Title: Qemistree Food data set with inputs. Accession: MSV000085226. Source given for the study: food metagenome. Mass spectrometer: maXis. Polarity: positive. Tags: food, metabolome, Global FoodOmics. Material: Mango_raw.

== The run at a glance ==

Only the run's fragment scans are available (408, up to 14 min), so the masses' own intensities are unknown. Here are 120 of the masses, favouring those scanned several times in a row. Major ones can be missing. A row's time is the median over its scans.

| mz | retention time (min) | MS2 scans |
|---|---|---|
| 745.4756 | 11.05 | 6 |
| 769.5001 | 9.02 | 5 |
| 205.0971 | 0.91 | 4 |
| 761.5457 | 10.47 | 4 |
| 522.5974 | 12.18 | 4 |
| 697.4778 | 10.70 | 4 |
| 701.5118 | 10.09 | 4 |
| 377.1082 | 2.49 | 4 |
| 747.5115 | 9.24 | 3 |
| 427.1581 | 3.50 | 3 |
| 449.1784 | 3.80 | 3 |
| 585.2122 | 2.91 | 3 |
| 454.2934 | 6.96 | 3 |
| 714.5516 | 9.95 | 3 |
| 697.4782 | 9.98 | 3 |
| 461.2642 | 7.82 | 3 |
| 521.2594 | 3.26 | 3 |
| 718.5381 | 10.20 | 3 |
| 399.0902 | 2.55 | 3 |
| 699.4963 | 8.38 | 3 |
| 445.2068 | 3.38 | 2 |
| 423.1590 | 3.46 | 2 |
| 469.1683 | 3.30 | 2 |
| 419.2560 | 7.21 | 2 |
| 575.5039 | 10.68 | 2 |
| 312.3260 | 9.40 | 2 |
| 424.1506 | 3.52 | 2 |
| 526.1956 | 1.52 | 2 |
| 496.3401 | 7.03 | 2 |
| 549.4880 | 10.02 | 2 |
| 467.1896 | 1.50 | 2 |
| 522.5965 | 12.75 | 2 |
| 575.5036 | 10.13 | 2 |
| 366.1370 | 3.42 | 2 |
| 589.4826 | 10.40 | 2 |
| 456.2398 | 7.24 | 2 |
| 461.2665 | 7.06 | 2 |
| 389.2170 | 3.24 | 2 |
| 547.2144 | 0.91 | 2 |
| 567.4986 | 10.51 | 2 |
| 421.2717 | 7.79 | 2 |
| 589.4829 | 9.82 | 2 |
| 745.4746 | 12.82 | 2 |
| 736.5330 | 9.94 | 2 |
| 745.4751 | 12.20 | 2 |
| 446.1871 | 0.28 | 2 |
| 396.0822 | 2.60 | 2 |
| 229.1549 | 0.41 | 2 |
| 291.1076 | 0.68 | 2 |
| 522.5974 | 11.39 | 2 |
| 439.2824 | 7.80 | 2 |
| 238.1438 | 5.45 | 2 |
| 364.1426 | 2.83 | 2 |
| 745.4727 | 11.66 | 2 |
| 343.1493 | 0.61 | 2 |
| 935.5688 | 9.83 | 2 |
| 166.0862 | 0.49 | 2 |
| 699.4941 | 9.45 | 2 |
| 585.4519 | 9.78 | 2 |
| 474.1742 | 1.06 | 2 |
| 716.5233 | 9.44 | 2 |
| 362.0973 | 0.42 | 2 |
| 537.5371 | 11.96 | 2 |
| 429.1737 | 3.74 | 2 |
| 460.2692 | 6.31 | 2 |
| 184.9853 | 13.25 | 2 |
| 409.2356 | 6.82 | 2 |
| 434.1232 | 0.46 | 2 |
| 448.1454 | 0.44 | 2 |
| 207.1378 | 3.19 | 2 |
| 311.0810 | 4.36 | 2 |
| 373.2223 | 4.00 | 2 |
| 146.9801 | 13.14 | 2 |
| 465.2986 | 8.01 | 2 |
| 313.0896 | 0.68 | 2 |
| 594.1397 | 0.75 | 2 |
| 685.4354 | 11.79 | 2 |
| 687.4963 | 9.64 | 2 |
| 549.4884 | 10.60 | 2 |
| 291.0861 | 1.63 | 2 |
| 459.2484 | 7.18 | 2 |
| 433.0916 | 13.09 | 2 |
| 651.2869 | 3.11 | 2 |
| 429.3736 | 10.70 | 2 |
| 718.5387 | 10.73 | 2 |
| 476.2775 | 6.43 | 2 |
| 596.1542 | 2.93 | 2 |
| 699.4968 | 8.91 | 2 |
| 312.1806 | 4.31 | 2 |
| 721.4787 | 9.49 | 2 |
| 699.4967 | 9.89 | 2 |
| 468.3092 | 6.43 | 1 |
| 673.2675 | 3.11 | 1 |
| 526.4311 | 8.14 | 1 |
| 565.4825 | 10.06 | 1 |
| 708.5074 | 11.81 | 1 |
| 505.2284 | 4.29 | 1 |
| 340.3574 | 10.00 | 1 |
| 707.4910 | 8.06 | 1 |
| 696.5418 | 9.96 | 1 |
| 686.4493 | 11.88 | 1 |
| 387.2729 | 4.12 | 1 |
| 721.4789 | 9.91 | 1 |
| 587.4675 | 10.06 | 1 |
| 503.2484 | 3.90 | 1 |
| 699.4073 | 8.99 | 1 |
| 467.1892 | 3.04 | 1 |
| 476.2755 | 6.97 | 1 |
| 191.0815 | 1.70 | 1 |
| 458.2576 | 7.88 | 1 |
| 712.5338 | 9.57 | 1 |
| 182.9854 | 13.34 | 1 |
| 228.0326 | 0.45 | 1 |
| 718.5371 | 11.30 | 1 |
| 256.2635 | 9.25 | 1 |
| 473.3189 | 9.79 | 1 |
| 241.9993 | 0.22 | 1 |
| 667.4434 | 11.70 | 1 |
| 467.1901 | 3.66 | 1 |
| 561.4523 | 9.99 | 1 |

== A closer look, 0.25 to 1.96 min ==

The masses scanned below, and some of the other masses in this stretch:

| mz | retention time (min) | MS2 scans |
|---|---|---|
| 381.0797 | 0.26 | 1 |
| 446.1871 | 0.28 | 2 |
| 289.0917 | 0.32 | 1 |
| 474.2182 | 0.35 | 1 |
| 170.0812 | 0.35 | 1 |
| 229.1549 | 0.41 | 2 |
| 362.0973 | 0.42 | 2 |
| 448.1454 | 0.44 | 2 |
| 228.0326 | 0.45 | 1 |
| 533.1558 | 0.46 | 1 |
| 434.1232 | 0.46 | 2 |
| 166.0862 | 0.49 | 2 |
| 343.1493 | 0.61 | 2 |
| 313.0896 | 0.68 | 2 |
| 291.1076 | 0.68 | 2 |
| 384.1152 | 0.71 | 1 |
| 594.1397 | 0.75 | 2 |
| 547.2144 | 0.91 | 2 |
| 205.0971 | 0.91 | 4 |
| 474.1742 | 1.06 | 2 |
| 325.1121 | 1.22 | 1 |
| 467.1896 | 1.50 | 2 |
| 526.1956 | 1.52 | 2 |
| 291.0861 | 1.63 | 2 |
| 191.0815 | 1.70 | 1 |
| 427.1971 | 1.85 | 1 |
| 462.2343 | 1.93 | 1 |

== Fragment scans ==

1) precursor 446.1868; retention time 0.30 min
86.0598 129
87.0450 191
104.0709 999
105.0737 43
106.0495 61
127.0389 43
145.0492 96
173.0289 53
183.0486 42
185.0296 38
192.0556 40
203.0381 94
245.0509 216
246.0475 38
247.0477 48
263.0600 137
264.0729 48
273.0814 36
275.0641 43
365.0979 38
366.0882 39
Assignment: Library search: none. No formula scored well. Fragments with one fitting formula: 106.0495 C3H8NO3+, 104.0709 C4H10NO2+, 86.0598 C4H8NO+.

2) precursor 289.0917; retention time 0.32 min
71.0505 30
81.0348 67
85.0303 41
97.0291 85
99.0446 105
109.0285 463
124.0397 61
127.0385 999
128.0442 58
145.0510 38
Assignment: Ion formula C12H17O8+; adduct and structure open.
Peak formulas, by exact mass: 97.0291 C5H5O2+ | 99.0446 C5H7O2+ | 109.0285 C6H5O2+ | 127.0385 C6H7O3+

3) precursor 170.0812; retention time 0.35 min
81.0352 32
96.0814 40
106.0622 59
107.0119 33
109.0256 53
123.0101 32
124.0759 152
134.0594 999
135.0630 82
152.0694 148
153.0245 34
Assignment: Neutral formula C8H11NO3 ([M+H]+); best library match pyridoxine, SMILES Cc1ncc(CO)c(CO)c1O. Belongs to Organoheterocyclic compounds / Pyridines and derivatives.
Peak formulas, by exact mass: 96.0814 C6H10N+ (C2H2O3 lost) | 124.0759 C7H10NO+ (CH2O2 lost) | 134.0594 C8H8NO+ (2 H2O lost)

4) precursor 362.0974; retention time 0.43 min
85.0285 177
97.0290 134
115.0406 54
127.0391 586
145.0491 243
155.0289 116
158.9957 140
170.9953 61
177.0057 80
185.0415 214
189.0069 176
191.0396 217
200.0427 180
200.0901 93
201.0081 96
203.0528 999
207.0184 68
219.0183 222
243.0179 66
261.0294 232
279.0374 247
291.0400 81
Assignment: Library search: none. No formula scored well. Fragments with one fitting formula: 127.0391 C6H7O3+, 97.0290 C5H5O2+, 85.0285 C4H5O2+.

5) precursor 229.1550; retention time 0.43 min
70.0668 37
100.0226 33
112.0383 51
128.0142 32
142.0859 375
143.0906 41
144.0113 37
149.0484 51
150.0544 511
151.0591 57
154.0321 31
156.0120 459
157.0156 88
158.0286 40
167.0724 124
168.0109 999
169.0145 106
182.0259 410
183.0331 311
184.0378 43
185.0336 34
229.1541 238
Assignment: Ion formula C11H21N2O3+; adduct and structure open. A better scan would help confirm this. Some main peaks are unassigned, so the spectrum may be mixed.

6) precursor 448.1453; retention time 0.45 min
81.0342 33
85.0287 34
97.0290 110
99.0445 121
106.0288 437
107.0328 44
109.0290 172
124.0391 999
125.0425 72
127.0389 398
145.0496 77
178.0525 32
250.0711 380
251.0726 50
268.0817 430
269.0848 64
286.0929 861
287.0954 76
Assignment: Ion C18H26NO12+, likely [M+H]+ of C18H25NO12; structure open.
Peak formulas, by exact mass: 97.0290 C5H5O2+ | 99.0445 C5H7O2+ | 106.0288 C6H4NO+ | 109.0290 C6H5O2+ | 124.0391 C6H6NO2+ | 127.0389 C6H7O3+ | 145.0496 C6H9O4+ | 250.0711 C12H12NO5+ | 268.0817 C12H14NO6+ | 286.0929 C12H16NO7+
Structure candidates for C18H25NO12 [M+H]+, most likely first: 0.16 O=C(OCC1OC(OC2(CO)OC(CO)C(O)C2O)C(O)C(O)C1O)c1cccnc1 (in silico) | 0.05 O=C(OCC1OC(OC2OC(CO)C(O)C(O)C2O)C(O)C(O)C1O)c1cccnc1 (in silico) | 0.79 other

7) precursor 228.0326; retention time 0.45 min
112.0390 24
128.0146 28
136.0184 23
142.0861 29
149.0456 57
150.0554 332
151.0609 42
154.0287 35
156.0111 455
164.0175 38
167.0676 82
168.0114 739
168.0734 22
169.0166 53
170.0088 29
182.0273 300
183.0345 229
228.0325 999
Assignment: Ion C9H10NO4S+, likely [M+H]+ of C9H9NO4S; structure open. Class: Benzothiazines.
Peak formulas, by exact mass: 150.0554 C8H8NO2+ (CH2O2S lost) | 156.0111 C6H6NO2S+ (C3H4O2 lost) | 168.0114 C7H6NO2S+ (C2H4O2 lost) | 182.0273 C8H8NO2S+ (CH2O2 lost) | 183.0345 C8H9NO2S+• | 228.0325 C9H10NO4S+ precursor
Structure candidates for C9H9NO4S [M+H]+, most likely first: 0.18 O=C(O)C1CSc2cc(O)c(O)cc2N1 (in silico) | 0.03 O=C(O)C1CSc2c(O)ccc(O)c2N1 (in silico) | 0.79 other

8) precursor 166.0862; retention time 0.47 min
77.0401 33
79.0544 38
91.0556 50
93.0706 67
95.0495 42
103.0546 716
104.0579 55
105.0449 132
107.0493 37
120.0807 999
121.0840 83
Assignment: [M+H]+ of Phenylalanine (C9H11NO2); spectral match. c1cccc(CC(N)C(=O)O)c1 Regioisomers cannot be ruled out by MS2. Class: Organic acids and derivatives > Carboxylic acids and derivatives.
Peak formulas, by exact mass: 79.0544 C6H7+ (*c1ccccc1) | 93.0706 C7H9+ (*Cc1ccccc1) | 95.0495 C6H7O+ (C3H5NO lost) | 103.0546 C8H7+ (CH5NO2 lost) | 120.0807 C8H10N+ phenylalanine immonium

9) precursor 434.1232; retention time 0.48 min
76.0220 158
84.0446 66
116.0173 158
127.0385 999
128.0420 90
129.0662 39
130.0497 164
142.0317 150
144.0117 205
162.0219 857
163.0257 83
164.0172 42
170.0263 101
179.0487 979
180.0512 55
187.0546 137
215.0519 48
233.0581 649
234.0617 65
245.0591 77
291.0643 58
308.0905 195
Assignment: Ion C16H24N3O9S+, likely [M+H]+ of C16H23N3O9S; structure open. Class: Carboxylic acids and derivatives.
Peak formulas, by exact mass: 76.0220 C2H6NS+ | 84.0446 C4H6NO+ | 116.0173 C4H6NOS+ | 127.0385 C6H7O3+ | 130.0497 C5H8NO3+ | 142.0317 C6H8NOS+ | 144.0117 C5H6NO2S+ | 162.0219 C5H8NO3S+ | 164.0172 C8H6NOS+ | 170.0263 C7H8NO2S+ | 245.0591 C9H13N2O4S+ | 291.0643 C10H15N2O6S+ | 308.0905 C10H18N3O6S+

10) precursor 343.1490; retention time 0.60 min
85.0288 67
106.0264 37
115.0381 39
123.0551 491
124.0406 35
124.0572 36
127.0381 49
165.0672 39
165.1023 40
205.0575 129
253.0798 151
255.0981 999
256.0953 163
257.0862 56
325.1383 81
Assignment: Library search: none. Formula candidates: C13H24N2NaO7+, score 0.15. Fragments with one fitting formula: 123.0551 C6H7N2O+, 85.0288 C4H5O2+.

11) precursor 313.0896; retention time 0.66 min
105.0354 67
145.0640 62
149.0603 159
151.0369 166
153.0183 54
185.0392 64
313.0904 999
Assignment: Ion C12H18NaO8+, likely [M+Na]+ of C12H18O8; structure open. This ion alone may not settle the call.
Peak formulas, by exact mass: 145.0640 C10H9O+ | 149.0603 C9H9O2+ | 151.0369 C6H8NaO3+ | 153.0183 C7H5O4+ | 313.0904 C12H18NaO8+ precursor

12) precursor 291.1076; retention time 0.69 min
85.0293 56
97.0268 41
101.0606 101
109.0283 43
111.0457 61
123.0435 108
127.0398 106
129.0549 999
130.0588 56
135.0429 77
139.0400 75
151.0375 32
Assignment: Elutes with scan 11, and together they fit one molecule, C12H18O8, as [M+Na]+ there and [M+H]+ here. Without that clue: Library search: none. No formula scored well. Neutral losses: C6H10O5 to 129.0549. Fragments with one fitting formula: 129.0549 C6H9O3+.

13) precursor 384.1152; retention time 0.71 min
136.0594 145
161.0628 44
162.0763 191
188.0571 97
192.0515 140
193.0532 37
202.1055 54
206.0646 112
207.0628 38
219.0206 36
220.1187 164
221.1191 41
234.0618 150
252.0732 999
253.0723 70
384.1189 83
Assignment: Level 2: S-N6-succinyladenosine | C14H17N5O8 | [M+H]+ | O=C(O)CC(Nc1ncnc2c1ncn2C1OC(CO)C(O)C1O)C(=O)O Isomers are not excluded. (Purine nucleosides).
Peak formulas, by exact mass: 162.0763 C6H12NO4+ | 188.0571 C8H6N5O+ | 192.0515 C7H6N5O2+ | 234.0618 C9H8N5O3+ | 252.0732 C9H10N5O4+ (*n1cnc2c(NC(CC(=O)O)C(=O)O)ncnc21) | 253.0723 C13H9N4O2+ | 384.1189 C14H18N5O8+ precursor

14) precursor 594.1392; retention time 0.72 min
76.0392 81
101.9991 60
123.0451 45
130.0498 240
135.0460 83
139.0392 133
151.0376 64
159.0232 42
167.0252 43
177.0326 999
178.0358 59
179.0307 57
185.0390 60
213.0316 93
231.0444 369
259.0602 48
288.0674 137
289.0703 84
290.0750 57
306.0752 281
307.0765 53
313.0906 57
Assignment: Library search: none. No formula scored well. Fragments with one fitting formula: 139.0392 C7H7O3+, 130.0498 C5H8NO3+, 76.0392 C2H6NO2+.

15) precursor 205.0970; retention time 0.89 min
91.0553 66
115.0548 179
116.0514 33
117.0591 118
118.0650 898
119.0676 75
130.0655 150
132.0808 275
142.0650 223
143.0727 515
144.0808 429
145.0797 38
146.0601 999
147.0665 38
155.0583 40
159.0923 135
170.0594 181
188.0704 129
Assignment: C11H12N2O2, seen as [M+H]+. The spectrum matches Tryptophan, NC(Cc1c[nH]c2ccccc12)C(=O)O (MSI level 2). Class: Organoheterocyclic compounds > Indoles and derivatives.
Peak formulas, by exact mass: 115.0548 C9H7+ (C2H6N2O2 lost) | 118.0650 C8H8N+ (*c1c[nH]c2ccccc12) | 130.0655 C9H8N+ indolylmethyl (quinolinium) | 132.0808 C9H10N+ (*Cc1c[nH]c2ccccc12) | 142.0650 C10H8N+ (CH5NO2 lost) | 143.0727 C10H9N+• | 144.0808 C10H10N+ (CH3NO2 lost) | 146.0601 C9H8NO+ (C2H5NO lost) | 159.0923 C10H11N2+ tryptophan immonium | 170.0594 C11H8NO+ (H2O + NH3 lost) | 188.0704 C11H10NO2+ (NH3 lost)

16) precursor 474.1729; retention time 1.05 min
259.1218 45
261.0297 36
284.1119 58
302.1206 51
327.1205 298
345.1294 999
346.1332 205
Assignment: Likely Folinic acid, Nc1nc(=O)c2c([nH]1)NCC(CNc1ccc(C(=O)NC(CCC(=O)O)C(=O)O)cc1)N2C=O (C20H23N7O7, [M+H]+). Class: Carboxylic acids and derivatives.
Peak formulas, by exact mass: 284.1119 C13H18NO6+ | 302.1206 C9H16N7O5+ | 327.1205 C15H15N6O3+ (*C(=O)c1ccc(NCC2CNc3[nH]c(N)nc(=O)c3N2C=O)cc1) | 345.1294 C15H17N6O4+
Structure candidates for C20H23N7O7 [M+H]+, most likely first: 0.74 Folinic acid, Nc1nc(=O)c2c([nH]1)NCC(CNc1ccc(C(=O)NC(CCC(=O)O)C(=O)O)cc1)N2C=O | 0.05 CN1C(=O)c2nc(N)nc(=O)n2CC1CNc1ccc(C(=O)NC(CCC(=O)O)C(=O)O)cc1 | 0.03 10-Formyltetrahydrofolate, Nc1nc2c(c(=O)[nH]1)NC(CN(C=O)c1ccc(C(=O)NC(CCC(=O)O)C(=O)O)cc1)CN2 | 0.18 other

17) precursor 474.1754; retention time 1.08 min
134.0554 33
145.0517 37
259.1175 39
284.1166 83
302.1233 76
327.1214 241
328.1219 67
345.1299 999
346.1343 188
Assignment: Likely Folinic acid, Nc1nc(=O)c2c([nH]1)NCC(CNc1ccc(C(=O)NC(CCC(=O)O)C(=O)O)cc1)N2C=O (C20H23N7O7, [M+H]+). Class: Carboxylic acids and derivatives.
Peak formulas, by exact mass: 302.1233 C13H20NO7+ | 345.1299 C15H17N6O4+
Structure candidates for C20H23N7O7 [M+H]+, most likely first: 0.74 Folinic acid, Nc1nc(=O)c2c([nH]1)NCC(CNc1ccc(C(=O)NC(CCC(=O)O)C(=O)O)cc1)N2C=O | 0.05 CN1C(=O)c2nc(N)nc(=O)n2CC1CNc1ccc(C(=O)NC(CCC(=O)O)C(=O)O)cc1 | 0.03 10-Formyltetrahydrofolate, Nc1nc2c(c(=O)[nH]1)NC(CN(C=O)c1ccc(C(=O)NC(CCC(=O)O)C(=O)O)cc1)CN2 | 0.18 other

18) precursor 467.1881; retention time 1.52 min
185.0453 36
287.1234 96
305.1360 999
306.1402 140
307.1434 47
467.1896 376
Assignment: Ion C21H32NaO10+, likely [M+Na]+ of C21H32O10; structure open.
Peak formulas, by exact mass: 305.1360 C15H22NaO5+ | 467.1896 C21H32NaO10+ precursor

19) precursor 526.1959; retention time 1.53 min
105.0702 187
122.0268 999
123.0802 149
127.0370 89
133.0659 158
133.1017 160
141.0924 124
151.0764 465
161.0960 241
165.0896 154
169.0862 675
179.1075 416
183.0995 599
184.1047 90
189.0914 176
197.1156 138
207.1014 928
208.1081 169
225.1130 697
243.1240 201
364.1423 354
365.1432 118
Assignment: Ion formula C21H36NO12S+; adduct and structure open.
Peak formulas, by exact mass: 105.0702 C8H9+ | 122.0268 C3H8NO2S+ | 123.0802 C8H11O+ | 133.1017 C10H13+ | 161.0960 C11H13O+ | 169.0862 C9H13O3+ | 179.1075 C11H15O2+ | 189.0914 C12H13O2+ | 207.1014 C12H15O3+ | 225.1130 C12H17O4+ | 364.1423 C15H26NO7S+

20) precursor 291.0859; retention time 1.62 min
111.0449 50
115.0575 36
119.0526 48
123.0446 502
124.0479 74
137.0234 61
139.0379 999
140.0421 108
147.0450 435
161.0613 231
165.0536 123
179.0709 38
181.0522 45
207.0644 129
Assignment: Ion formula probably C15H15O6+. The call may need more than this one scan.
Peak formulas, by exact mass: 111.0449 C6H7O2+ | 123.0446 C7H7O2+ | 137.0234 C7H5O3+ | 139.0379 C7H7O3+ | 147.0450 C9H7O2+ | 165.0536 C9H9O3+ | 207.0644 C11H11O4+ (C4H4O2 lost)

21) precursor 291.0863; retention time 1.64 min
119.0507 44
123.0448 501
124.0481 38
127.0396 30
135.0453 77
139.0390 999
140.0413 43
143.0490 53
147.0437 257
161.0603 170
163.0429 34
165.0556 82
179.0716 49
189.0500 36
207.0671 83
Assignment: epicatechin, C15H14O6, [M+H]+, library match (level 2). SMILES Oc1cc(O)c2c(c1)OC(c1ccc(O)c(O)c1)C(O)C2 Alternative with the same formula: 3`,4,4`,5,7-Pentahydroxyflavan (Oc1cc(O)c2c(c1)OC(c1ccc(O)c(O)c1)CC2O). Class: Flavonoids.
Peak formulas, by exact mass: 123.0448 C7H7O2+ | 127.0396 C6H7O3+ | 139.0390 C7H7O3+ | 143.0490 C10H7O+ | 147.0437 C9H7O2+ | 161.0603 C10H9O2+

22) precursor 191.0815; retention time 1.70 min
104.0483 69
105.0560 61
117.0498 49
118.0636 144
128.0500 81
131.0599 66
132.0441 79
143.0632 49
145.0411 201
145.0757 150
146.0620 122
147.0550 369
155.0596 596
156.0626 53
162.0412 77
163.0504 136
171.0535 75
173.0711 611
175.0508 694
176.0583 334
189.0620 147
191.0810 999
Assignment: Ion C10H11N2O2+, likely [M+H]+ of C10H10N2O2; structure open.
Peak formulas, by exact mass: 128.0500 C9H6N+ (CH5NO2 lost) | 131.0599 C8H7N2+ (C2H4O2 lost) | 132.0441 C8H6NO+ (C2H5NO lost) | 145.0757 C9H9N2+ (CH2O2 lost) | 147.0550 C8H7N2O+ (C2H4O lost) | 155.0596 C10H7N2+ (2 H2O lost) | 163.0504 C8H7N2O2+ (C2H4 lost) | 173.0711 C10H9N2O+ (H2O lost) | 175.0508 C9H7N2O2+ (CH4 lost) | 176.0583 C9H8N2O2+• | 191.0810 C10H11N2O2+ precursor

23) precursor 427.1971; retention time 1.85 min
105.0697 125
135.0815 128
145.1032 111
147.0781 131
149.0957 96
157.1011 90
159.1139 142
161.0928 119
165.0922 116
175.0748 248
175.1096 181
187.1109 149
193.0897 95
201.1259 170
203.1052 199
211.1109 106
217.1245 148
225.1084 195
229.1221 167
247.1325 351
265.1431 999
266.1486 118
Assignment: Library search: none. No formula scored well. Neutral losses: C6H10O5 to 265.1431, C6H12O6 to 247.1325. Fragments with one fitting formula: 157.1011 C12H13+, 105.0697 C8H9+.

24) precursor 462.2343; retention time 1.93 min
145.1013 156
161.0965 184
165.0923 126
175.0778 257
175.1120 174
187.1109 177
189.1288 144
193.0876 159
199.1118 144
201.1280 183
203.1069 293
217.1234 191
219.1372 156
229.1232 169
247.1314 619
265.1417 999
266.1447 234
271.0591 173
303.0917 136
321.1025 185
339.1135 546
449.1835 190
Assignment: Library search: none. No formula scored well. Fragments with one fitting formula: 145.1013 C11H13+.

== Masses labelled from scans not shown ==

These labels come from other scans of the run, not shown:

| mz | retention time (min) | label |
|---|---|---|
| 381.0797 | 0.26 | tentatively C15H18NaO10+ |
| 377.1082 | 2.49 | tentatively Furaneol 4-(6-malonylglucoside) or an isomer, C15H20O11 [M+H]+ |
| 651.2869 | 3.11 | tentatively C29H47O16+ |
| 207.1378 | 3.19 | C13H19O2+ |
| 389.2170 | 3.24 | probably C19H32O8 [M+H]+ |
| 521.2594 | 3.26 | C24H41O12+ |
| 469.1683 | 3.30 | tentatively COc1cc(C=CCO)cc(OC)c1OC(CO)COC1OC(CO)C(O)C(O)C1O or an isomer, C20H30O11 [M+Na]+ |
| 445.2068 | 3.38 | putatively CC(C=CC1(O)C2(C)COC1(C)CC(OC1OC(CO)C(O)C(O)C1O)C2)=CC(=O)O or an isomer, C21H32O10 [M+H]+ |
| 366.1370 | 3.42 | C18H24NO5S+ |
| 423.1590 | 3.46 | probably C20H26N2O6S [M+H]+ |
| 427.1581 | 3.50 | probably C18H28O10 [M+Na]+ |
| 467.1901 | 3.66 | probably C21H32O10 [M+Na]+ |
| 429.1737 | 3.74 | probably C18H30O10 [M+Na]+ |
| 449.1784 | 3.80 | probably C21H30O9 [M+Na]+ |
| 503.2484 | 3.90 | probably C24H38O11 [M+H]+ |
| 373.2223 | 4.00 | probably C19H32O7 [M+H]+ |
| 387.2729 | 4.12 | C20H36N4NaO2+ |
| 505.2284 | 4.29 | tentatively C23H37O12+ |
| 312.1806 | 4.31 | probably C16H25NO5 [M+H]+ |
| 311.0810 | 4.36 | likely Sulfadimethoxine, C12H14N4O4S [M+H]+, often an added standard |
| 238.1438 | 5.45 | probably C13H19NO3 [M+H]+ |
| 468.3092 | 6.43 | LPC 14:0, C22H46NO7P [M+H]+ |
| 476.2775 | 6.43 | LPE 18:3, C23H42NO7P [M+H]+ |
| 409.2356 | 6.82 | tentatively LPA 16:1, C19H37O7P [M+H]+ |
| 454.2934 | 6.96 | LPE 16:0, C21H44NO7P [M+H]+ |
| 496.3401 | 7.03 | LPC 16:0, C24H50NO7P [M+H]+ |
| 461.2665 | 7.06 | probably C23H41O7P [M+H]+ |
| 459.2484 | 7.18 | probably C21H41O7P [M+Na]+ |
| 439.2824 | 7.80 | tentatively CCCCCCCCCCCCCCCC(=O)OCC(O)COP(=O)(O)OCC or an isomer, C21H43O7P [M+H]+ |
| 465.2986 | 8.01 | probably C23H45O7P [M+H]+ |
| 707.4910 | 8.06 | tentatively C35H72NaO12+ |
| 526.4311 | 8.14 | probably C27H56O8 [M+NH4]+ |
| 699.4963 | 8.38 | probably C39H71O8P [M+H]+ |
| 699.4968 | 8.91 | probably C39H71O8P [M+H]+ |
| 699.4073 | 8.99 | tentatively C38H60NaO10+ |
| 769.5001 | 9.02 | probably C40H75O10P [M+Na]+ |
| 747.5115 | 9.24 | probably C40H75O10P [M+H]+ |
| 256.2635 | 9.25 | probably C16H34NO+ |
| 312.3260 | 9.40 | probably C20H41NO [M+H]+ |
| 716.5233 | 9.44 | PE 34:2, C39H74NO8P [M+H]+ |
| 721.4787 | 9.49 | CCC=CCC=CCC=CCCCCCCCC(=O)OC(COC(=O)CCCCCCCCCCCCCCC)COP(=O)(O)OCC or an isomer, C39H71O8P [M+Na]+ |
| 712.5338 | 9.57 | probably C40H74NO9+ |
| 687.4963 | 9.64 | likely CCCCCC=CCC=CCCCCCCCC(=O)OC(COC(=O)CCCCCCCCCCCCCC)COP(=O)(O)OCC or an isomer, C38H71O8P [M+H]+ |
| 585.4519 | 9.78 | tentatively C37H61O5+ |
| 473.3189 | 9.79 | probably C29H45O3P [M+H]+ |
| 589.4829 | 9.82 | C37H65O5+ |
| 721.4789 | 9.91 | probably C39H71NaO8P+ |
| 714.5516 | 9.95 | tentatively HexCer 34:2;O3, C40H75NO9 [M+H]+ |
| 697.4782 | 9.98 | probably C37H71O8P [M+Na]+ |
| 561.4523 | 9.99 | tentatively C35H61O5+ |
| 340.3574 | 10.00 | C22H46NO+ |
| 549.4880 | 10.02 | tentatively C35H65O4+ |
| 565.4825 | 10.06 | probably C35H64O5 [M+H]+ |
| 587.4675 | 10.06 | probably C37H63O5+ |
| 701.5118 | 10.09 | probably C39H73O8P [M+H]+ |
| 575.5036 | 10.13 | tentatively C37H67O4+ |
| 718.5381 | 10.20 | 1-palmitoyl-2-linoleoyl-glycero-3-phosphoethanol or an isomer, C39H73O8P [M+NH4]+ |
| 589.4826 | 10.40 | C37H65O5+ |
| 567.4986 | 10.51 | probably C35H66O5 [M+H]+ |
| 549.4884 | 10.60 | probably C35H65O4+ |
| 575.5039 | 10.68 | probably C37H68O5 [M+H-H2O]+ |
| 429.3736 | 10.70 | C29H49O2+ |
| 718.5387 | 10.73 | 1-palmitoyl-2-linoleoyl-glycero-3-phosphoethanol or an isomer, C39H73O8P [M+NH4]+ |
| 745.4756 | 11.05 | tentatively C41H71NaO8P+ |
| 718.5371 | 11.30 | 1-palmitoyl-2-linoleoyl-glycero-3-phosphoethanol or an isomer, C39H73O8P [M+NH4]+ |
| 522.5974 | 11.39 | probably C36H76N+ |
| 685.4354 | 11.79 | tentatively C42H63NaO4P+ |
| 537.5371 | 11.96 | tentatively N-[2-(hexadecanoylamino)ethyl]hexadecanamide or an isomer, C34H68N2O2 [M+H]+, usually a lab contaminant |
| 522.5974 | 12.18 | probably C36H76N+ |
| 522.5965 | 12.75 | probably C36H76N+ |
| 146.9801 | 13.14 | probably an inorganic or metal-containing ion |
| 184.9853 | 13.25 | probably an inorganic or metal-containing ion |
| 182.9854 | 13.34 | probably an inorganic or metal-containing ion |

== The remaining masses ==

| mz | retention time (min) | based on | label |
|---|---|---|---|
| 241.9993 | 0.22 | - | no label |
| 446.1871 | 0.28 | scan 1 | no label |
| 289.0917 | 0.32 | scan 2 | C12H17O8+ |
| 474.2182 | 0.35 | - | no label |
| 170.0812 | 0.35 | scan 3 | putatively pyridoxine, C8H11NO3 [M+H]+ |
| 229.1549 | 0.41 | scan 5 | probably C11H21N2O3+ (the spectrum may be mixed) |
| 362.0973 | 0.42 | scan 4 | no label |
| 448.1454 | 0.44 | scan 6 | probably C18H25NO12 [M+H]+ |
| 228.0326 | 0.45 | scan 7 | probably C9H9NO4S [M+H]+ |
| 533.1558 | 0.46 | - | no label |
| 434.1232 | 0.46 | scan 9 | probably C16H23N3O9S [M+H]+ |
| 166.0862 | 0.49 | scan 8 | putatively Phenylalanine, C9H11NO2 [M+H]+ |
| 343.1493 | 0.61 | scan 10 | no label |
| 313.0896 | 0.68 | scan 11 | probably C12H18O8 [M+Na]+ |
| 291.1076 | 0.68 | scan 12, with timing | probably [M+H]+ of the molecule that gives 313.0896 (C12H18O8) |
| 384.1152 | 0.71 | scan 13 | putatively S-N6-succinyladenosine, C14H17N5O8 [M+H]+ |
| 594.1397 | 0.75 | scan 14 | no label |
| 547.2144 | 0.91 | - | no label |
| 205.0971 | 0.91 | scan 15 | putatively Tryptophan, C11H12N2O2 [M+H]+ |
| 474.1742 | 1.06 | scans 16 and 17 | likely Folinic acid, C20H23N7O7 [M+H]+ |
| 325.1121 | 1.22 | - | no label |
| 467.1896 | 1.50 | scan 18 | probably C21H32O10 [M+Na]+ |
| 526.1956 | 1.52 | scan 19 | C21H36NO12S+ |
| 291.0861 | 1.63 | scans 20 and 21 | putatively epicatechin or an isomer, C15H14O6 [M+H]+ |
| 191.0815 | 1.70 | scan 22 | probably C10H10N2O2 [M+H]+ |
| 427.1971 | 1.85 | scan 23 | no label |
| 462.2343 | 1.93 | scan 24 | no label |
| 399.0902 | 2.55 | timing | probably [M+Na]+ of the molecule that gives 377.1082 (tentatively Furaneol 4-(6-malonylglucoside) or an isomer) |
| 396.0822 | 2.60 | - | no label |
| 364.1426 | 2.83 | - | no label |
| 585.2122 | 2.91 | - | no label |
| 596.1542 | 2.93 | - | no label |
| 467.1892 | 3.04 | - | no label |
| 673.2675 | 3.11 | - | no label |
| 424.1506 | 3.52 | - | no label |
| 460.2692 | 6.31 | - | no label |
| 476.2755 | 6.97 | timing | probably [M+Na]+ of the molecule that gives 454.2934 (LPE 16:0) |
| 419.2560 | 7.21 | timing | probably [M+H-H2O]+ of the molecule that gives 459.2484 (C21H41O7P) |
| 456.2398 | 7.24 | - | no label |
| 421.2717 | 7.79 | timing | probably [M+H-H2O]+ of the molecule that gives 439.2824 (tentatively CCCCCCCCCCCCCCCC(=O)OCC(O)COP(=O)(O)OCC or an isomer) |
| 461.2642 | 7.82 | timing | probably [M+Na]+ of the molecule that gives 439.2824 (tentatively CCCCCCCCCCCCCCCC(=O)OCC(O)COP(=O)(O)OCC or an isomer) |
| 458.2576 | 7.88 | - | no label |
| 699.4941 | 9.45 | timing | probably [M+H]+ of the molecule that gives 721.4787 (C39H71O8P) |
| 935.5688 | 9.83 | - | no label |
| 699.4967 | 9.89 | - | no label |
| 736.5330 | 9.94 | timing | probably [M+Na]+ of the molecule that gives 714.5516 (tentatively HexCer 34:2;O3) |
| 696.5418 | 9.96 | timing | probably [M+H-H2O]+ of the molecule that gives 714.5516 (tentatively HexCer 34:2;O3) |
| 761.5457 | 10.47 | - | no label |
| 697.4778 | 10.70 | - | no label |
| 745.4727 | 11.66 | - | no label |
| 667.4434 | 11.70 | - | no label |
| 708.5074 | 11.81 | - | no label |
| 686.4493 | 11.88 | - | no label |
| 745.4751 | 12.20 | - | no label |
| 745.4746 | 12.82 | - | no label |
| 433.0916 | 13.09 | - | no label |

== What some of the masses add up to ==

- At 0.68 min, 2 masses probably come from one molecule, C12H18O8: 313.0896 [M+Na]+ and 291.1076 [M+H]+.
- At 2.49 min, 2 masses probably come from one molecule, tentatively Furaneol 4-(6-malonylglucoside) or an isomer (C15H20O11): 377.1082 [M+H]+ and 399.0902 [M+Na]+.
- At 6.96 min, 2 masses probably come from one molecule, LPE 16:0 (C21H44NO7P): 454.2934 [M+H]+ and 476.2755 [M+Na]+.
- At 7.18 min, 2 masses probably come from one molecule, C21H41O7P: 459.2484 [M+Na]+ and 419.2560 [M+H-H2O]+.
- At 7.80 min, 3 masses probably come from one molecule, tentatively CCCCCCCCCCCCCCCC(=O)OCC(O)COP(=O)(O)OCC or an isomer (C21H43O7P): 439.2824 [M+H]+, 461.2642 [M+Na]+ and 421.2717 [M+H-H2O]+.
- At 9.49 min, 2 masses probably come from one molecule, CCC=CCC=CCC=CCCCCCCCC(=O)OC(COC(=O)CCCCCCCCCCCCCCC)COP(=O)(O)OCC or an isomer (C39H71O8P): 721.4787 [M+Na]+ and 699.4941 [M+H]+.
- At 9.95 min, 3 masses probably come from one molecule, tentatively HexCer 34:2;O3 (C40H75NO9): 714.5516 [M+H]+, 736.5330 [M+Na]+ and 696.5418 [M+H-H2O]+.